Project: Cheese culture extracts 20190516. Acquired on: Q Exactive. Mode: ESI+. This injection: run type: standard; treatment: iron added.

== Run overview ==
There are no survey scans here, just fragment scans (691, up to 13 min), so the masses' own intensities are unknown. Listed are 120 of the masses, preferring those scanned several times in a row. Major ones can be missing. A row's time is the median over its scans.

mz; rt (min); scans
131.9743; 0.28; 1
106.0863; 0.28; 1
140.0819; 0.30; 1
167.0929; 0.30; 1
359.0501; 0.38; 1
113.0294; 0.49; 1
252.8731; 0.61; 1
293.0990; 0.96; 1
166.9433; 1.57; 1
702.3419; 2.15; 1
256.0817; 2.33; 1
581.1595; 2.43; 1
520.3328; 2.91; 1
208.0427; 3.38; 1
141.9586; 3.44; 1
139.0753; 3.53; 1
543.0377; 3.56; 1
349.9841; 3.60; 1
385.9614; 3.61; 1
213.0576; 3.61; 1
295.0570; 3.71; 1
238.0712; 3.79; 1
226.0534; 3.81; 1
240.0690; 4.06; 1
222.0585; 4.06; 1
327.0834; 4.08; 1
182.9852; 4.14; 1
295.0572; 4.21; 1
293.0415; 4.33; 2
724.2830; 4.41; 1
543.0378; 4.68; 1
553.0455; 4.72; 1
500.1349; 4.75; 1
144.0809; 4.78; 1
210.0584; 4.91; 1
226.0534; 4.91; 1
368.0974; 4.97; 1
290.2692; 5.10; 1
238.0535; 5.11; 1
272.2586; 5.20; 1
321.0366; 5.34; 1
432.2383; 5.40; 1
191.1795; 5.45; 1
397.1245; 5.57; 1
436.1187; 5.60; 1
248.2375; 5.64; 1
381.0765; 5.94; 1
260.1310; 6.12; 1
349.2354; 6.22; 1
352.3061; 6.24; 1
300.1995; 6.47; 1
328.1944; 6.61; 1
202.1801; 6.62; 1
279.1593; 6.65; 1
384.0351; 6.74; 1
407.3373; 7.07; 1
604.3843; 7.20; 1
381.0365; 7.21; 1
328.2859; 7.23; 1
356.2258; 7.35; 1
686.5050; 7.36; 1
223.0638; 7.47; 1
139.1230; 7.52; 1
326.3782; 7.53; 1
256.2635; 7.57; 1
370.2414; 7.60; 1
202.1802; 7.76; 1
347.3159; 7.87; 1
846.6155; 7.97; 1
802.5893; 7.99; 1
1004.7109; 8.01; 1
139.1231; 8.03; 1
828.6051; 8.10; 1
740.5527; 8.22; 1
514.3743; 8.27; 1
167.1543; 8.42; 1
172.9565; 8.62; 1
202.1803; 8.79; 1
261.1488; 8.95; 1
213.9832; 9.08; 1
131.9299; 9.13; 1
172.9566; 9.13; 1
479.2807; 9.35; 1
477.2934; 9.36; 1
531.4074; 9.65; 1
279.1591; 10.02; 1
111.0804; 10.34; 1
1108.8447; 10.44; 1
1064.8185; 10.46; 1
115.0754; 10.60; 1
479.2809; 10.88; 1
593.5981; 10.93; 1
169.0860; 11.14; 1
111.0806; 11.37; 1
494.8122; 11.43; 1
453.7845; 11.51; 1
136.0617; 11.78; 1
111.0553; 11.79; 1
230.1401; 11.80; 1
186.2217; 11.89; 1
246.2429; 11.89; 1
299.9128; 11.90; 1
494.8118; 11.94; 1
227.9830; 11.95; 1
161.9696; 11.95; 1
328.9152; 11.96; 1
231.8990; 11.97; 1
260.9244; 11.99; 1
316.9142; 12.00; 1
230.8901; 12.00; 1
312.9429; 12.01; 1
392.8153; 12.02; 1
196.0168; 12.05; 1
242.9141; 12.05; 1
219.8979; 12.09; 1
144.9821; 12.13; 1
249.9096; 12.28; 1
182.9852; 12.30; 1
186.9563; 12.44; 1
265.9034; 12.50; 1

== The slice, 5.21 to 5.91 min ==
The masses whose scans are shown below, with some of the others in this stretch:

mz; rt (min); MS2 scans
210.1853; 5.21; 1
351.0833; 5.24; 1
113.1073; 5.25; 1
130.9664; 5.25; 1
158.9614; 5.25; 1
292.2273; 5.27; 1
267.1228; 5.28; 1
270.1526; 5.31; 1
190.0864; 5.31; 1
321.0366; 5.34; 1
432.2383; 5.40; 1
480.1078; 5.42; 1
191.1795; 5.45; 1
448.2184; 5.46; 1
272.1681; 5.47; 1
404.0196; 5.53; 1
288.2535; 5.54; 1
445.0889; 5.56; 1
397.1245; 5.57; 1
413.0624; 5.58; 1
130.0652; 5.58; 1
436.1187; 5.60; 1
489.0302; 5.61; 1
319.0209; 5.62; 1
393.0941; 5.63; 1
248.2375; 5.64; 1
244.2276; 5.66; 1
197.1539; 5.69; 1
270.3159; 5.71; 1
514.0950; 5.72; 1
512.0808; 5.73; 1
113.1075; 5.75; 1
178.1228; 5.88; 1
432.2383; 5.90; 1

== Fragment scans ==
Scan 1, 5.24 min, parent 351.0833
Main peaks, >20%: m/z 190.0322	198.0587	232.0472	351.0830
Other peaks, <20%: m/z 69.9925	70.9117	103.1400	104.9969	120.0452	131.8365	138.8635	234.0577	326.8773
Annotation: C16H19N2O3S2+; most likely C16H18N2O3S2 as [M+H]+. No structure assigned.
Peak formulas, by exact mass:
  351.0830 precursor
  234.0577 C12H12NO2S+
  232.0472 C9H14NO2S2+
  198.0587 C9H12NO2S+
  190.0322 C10H8NOS+
  120.0452 C7H6NO+
  69.9925 C2NO2+

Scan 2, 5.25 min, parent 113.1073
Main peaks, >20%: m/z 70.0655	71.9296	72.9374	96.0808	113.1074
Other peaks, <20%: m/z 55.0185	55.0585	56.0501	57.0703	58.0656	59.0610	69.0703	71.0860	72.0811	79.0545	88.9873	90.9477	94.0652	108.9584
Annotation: C6H13N2+; most likely C6H12N2 as [M+H]+. No structure assigned.
Peak formulas, by exact mass:
  113.1074 precursor
  96.0808 C6H10N+ loss of NH3
  72.0811 C4H10N+ loss of C2H3N
  70.0655 C4H8N+ loss of C2H5N
  58.0656 C3H8N+ loss of C3H5N
  57.0703 C4H9+ loss of C2H4N2
  56.0501 C3H6N+ loss of C3H7N

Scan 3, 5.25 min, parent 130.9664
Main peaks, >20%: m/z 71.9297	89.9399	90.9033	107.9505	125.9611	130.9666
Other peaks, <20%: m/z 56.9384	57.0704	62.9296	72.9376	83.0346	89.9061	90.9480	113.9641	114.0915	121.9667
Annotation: Reads as inorganic or metal-containing ion.

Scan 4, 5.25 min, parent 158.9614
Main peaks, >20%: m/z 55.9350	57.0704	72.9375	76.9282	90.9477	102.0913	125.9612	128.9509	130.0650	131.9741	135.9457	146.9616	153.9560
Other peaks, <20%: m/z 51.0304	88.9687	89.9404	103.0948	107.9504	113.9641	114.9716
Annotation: Reads as salt cluster ion.

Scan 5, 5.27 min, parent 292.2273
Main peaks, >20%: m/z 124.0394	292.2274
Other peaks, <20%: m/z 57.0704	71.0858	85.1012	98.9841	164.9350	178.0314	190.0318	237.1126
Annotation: Composition C18H30NO2+; not identified further.
Peak formulas, by exact mass:
  292.2274 precursor
  124.0394 C6H6NO2+
  85.1012 C6H13+
  71.0858 C5H11+
  57.0704 C4H9+
Structure candidates for C18H30NO2 [M]+, most likely first:
  1-dodecylpyridin-1-ium-4-carboxylic acid, CCCCCCCCCCCC[n+]1ccc(C(=O)O)cc1 (13%)
  1-dodecylpyridin-1-ium-3-carboxylic acid, CCCCCCCCCCCC[n+]1cccc(C(=O)O)c1 (8%)
  none of these (79%)

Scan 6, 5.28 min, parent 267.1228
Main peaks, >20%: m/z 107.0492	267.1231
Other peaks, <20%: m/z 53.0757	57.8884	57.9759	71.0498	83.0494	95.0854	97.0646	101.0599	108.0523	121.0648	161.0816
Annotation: Composition C14H19O5+; not identified further.
Peak formulas, by exact mass:
  267.1231 precursor
  161.0816 C7H13O4+
  121.0648 C8H9O+
  107.0492 C7H7O+
  101.0599 C5H9O2+
  97.0646 C6H9O+
  95.0854 C7H11+
  83.0494 C5H7O+
  71.0498 C4H7O+

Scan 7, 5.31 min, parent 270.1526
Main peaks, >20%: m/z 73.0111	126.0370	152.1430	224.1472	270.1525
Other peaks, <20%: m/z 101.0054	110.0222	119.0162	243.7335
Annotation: C14H24NO2S+; most likely C14H23NO2S as [M+H]+. No structure assigned. Likely class: Carboxylic acids and derivatives.
Peak formulas, by exact mass:
  270.1525 precursor
  224.1472 C13H22NS+ loss of CH2O2
  152.1430 C10H18N+
  126.0370 C6H8NS+
  119.0162 C4H7O2S+
  101.0054 C4H5OS+
  73.0111 C3H5S+
Structure candidates for C14H23NO2S [M+H]+, most likely first:
  CCCCCCCC=CC1=NC(C)(C(=O)O)CS1 (in silico) (12%)
  none of these (88%)

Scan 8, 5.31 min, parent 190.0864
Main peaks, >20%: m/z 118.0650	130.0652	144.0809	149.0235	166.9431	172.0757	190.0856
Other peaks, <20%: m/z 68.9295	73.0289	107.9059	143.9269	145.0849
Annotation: C11H12NO2+; most likely C11H11NO2 as [M+H]+. No structure assigned. Likely class: Indoles and derivatives.
Peak formulas, by exact mass:
  190.0856 precursor
  172.0757 C11H10NO+ loss of H2O
  144.0809 C10H10N+ loss of CH2O2
  130.0652 C9H8N+ loss of C2H4O2
  118.0650 C8H8N+ loss of C3H4O2
  73.0289 C3H5O2+
Structure candidates for C11H11NO2 [M+H]+, most likely first:
  2-hydroxy-3-(1H-indol-3-yl)propanal, O=CC(O)Cc1c[nH]c2ccccc12 (12%)
  2-hydroxy-3-(1H-indol-2-yl)propanal, O=CC(O)Cc1cc2ccccc2[nH]1 (5%)
  none of these (83%)

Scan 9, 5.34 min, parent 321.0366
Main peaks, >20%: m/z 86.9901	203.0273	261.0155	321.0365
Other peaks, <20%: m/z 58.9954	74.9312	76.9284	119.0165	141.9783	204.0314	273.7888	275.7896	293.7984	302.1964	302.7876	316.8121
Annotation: C14H13N2O3S2+; most likely C14H12N2O3S2 as [M+H]+. No structure assigned. Likely class: Carboxylic acids and derivatives.
Peak formulas, by exact mass:
  321.0365 precursor
  261.0155 C12H9N2OS2+ loss of C2H4O2
  203.0273 C10H7N2OS+
  141.9783 C5H4NS2+
  119.0165 C4H7O2S+
  86.9901 C3H3OS+
  58.9954 C2H3S+
Structure candidates for C14H12N2O3S2 [M+H]+, most likely first:
  COC(=O)C1CSC(c2csc(-c3ccccc3O)n2)=N1 (51%)
  COC(=O)C1CSC(C=Cc2nc3ccc(O)cc3s2)=N1 (5%)
  none of these (44%)

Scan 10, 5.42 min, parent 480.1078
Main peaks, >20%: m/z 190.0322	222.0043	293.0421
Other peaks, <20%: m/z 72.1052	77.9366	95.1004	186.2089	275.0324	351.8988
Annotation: C21H26N3O4S3+; most likely C21H25N3O4S3 as [M+H]+. No structure assigned. Likely class: Carboxylic acids and derivatives.
Peak formulas, by exact mass:
  293.0421 C13H13N2O2S2+
  222.0043 C10H8NOS2+
  190.0322 C10H8NOS+

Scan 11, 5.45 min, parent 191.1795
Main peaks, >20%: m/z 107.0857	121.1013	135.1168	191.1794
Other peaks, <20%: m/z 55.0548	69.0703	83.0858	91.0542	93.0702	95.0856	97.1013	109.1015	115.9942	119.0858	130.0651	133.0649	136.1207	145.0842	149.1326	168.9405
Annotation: Composition C14H23+; not identified further.
Peak formulas, by exact mass:
  191.1794 precursor
  149.1326 C11H17+ loss of C3H6
  135.1168 C10H15+ loss of C4H8
  121.1013 C9H13+ loss of C5H10
  119.0858 C9H11+ loss of C5H12
  109.1015 C8H13+ loss of C6H10
  107.0857 C8H11+ loss of C6H12
  97.1013 C7H13+ loss of C7H10
  95.0856 C7H11+ loss of C7H12
  93.0702 C7H9+ loss of C7H14
  91.0542 C7H7+
  83.0858 C6H11+
  69.0703 C5H9+
  55.0548 C4H7+

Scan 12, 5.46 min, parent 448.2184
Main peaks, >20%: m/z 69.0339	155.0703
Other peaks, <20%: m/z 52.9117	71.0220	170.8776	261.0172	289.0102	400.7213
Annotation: Best ion formula, uncertain: C20H34NO10+.
Peak formulas, by exact mass:
  155.0703 C8H11O3+
  69.0339 C4H5O+

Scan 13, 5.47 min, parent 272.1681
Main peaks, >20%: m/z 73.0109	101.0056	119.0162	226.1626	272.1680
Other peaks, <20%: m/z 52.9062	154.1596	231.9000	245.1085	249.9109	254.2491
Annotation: C14H26NO2S+; most likely C14H25NO2S as [M+H]+. No structure assigned. Likely class: Carboxylic acids and derivatives.
Peak formulas, by exact mass:
  272.1680 precursor
  226.1626 C13H24NS+ loss of CH2O2
  154.1596 C10H20N+
  119.0162 C4H7O2S+
  101.0056 C4H5OS+
  73.0109 C3H5S+
Structure candidates for C14H25NO2S [M+H]+, most likely first:
  CCCCCCCCCC1=NC(C)(C(=O)O)CS1 (in silico) (17%)
  none of these (83%)

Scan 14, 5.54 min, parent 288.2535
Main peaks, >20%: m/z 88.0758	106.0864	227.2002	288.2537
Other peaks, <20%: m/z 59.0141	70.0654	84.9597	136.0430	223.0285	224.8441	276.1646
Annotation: Lauryl diethanolamide, CCCCCCCCCCCC(=O)N(CCO)CCO or a close isomer (C16H33NO3, [M+H]+). Likely class: Fatty Acyls.
Peak formulas, by exact mass:
  288.2537 precursor
  227.2002 C14H27O2+ loss of C2H7NO
  106.0864 C4H12NO2+
  88.0758 C4H10NO+
  70.0654 C4H8N+
Structure candidates for C16H33NO3 [M+H]+, most likely first:
  Lauryl diethanolamide, CCCCCCCCCCCC(=O)N(CCO)CCO (16%)
  none of these (84%)

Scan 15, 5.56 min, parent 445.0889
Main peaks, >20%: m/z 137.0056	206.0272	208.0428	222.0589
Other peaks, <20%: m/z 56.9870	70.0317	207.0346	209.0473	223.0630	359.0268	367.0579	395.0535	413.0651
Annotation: Best ion formula, uncertain: C21H21N2O5S2+.
Peak formulas, by exact mass:
  367.0579 C19H15N2O2S2+ loss of C2H6O3
  222.0589 C11H12NO2S+
  208.0428 C10H10NO2S+
  206.0272 C10H8NO2S+
  137.0056 C7H5OS+

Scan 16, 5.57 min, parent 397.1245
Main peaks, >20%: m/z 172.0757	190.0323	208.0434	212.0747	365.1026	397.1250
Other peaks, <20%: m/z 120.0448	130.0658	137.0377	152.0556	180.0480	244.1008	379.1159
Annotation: C18H25N2O4S2+; most likely C18H24N2O4S2 as [M+H]+. No structure assigned.
Peak formulas, by exact mass:
  397.1250 precursor
  379.1159 C18H23N2O3S2+ loss of H2O
  244.1008 C11H18NO3S+
  212.0747 C10H14NO2S+
  208.0434 C10H10NO2S+
  190.0323 C10H8NOS+
  180.0480 C9H10NOS+
  172.0757 C11H10NO+
  152.0556 C5H14NS2+
  137.0377 C3H9N2O2S+
  130.0658 C9H8N+
  120.0448 C7H6NO+
Structure candidates for C18H24N2O4S2 [M+H]+, most likely first:
  COC(=O)C(C)(C)C(O)C1CSC(C2CSC(c3ccccc3O)=N2)N1 (in silico) (6%)
  COC(=O)C(C)CC(O)C1CSC(C2CSC(c3ccccc3O)=N2)N1 (in silico) (5%)
  COC(=O)CCCC(O)C1CSC(C2CSC(c3ccccc3O)=N2)N1 (in silico) (3%)
  none of these (86%)

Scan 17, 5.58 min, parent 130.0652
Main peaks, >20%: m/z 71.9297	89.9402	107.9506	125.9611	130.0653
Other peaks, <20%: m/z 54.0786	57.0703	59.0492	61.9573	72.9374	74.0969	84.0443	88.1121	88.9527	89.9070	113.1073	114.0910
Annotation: No confident match or formula.

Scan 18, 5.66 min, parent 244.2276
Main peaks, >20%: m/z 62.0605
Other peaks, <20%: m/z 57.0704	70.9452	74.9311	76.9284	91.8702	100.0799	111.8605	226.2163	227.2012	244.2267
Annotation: N-acylethanolamine; NAE 12:0; C14H29NO2; [M+H]+.
Peak formulas, by exact mass:
  244.2267 precursor
  227.2012 C14H27O2+ loss of NH3
  226.2163 C14H28NO+ loss of H2O
  62.0605 C2H8NO+
  57.0704 C4H9+

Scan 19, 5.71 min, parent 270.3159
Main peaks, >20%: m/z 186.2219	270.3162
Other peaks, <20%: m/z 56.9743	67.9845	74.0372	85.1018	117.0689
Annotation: Composition C18H40N+; not identified further. Likely class: Organonitrogen compounds.
Peak formulas, by exact mass:
  270.3162 precursor
  186.2219 C12H28N+ loss of C6H12
  85.1018 C6H13+

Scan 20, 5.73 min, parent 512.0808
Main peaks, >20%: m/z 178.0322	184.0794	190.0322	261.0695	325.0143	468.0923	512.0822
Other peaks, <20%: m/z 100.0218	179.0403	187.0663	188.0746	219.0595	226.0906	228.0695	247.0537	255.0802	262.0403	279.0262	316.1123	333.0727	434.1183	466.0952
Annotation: Not annotated.

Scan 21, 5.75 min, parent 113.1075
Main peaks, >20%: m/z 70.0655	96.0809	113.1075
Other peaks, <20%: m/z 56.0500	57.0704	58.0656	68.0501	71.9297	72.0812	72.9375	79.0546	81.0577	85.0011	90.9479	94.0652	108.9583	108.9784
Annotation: C6H13N2+; most likely C6H12N2 as [M+H]+. No structure assigned.
Peak formulas, by exact mass:
  113.1075 precursor
  96.0809 C6H10N+ loss of NH3
  72.0812 C4H10N+ loss of C2H3N
  70.0655 C4H8N+ loss of C2H5N
  58.0656 C3H8N+ loss of C3H5N
  57.0704 C4H9+ loss of C2H4N2
  56.0500 C3H6N+ loss of C3H7N

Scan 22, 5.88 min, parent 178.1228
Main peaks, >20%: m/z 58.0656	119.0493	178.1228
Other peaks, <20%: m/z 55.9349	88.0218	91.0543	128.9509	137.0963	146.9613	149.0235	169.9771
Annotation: Composition C11H16NO+; not identified further.
Peak formulas, by exact mass:
  178.1228 precursor
  137.0963 C9H13O+ loss of C2H3N
  119.0493 C8H7O+ loss of C3H9N
  91.0543 C7H7+ loss of C4H9NO
  58.0656 C3H8N+
Structure candidates for C11H16NO [M]+, most likely first:
  (2-formylphenyl)methyl-trimethylazanium, C[N+](C)(C)Cc1ccccc1C=O (24%)
  trimethyl(phenacyl)azanium, C[N+](C)(C)CC(=O)c1ccccc1 (14%)
  (3-formylphenyl)methyl-trimethylazanium, C[N+](C)(C)Cc1cccc(C=O)c1 (10%)
  (4-formylphenyl)methyl-trimethylazanium, C[N+](C)(C)Cc1ccc(C=O)cc1 (6%)
  none of these (46%)

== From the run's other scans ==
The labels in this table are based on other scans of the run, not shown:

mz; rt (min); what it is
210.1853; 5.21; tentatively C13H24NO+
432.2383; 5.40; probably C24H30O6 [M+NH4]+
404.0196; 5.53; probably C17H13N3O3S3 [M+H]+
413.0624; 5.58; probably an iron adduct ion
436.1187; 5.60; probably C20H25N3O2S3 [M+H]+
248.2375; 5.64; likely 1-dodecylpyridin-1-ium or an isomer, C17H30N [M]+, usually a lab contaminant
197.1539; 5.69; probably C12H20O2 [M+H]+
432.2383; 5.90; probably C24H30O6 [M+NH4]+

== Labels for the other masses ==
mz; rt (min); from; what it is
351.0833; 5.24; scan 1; probably C16H18N2O3S2 [M+H]+
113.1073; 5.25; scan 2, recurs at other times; probably C6H12N2 [M+H]+ (perhaps background, or a peak's tail)
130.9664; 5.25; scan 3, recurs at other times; probably an inorganic or metal-containing ion (perhaps background, or a peak's tail)
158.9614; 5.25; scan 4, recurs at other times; probably a salt cluster ion (perhaps background, or a peak's tail)
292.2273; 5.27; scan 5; C18H30NO2+
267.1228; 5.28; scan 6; C14H19O5+
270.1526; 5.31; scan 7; probably C14H23NO2S [M+H]+
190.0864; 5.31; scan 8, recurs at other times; probably C11H11NO2 [M+H]+ (perhaps background, or a peak's tail)
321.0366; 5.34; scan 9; probably C14H12N2O3S2 [M+H]+
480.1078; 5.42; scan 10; probably C21H25N3O4S3 [M+H]+
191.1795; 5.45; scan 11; C14H23+
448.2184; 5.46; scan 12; tentatively C20H34NO10+
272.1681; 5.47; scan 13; probably C14H25NO2S [M+H]+
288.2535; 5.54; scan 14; Lauryl diethanolamide or an isomer, C16H33NO3 [M+H]+, usually a lab contaminant
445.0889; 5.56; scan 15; tentatively C21H21N2O5S2+
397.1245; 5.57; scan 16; probably C18H24N2O4S2 [M+H]+
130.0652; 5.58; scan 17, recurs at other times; unassigned (perhaps background, or a peak's tail)
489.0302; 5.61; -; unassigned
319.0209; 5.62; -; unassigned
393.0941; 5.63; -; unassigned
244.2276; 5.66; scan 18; NAE 12:0, C14H29NO2 [M+H]+
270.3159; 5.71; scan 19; C18H40N+
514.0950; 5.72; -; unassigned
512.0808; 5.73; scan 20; unassigned
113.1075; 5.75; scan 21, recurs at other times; probably C6H12N2 [M+H]+ (perhaps background, or a peak's tail)
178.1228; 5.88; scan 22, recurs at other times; C11H16NO+ (perhaps background, or a peak's tail)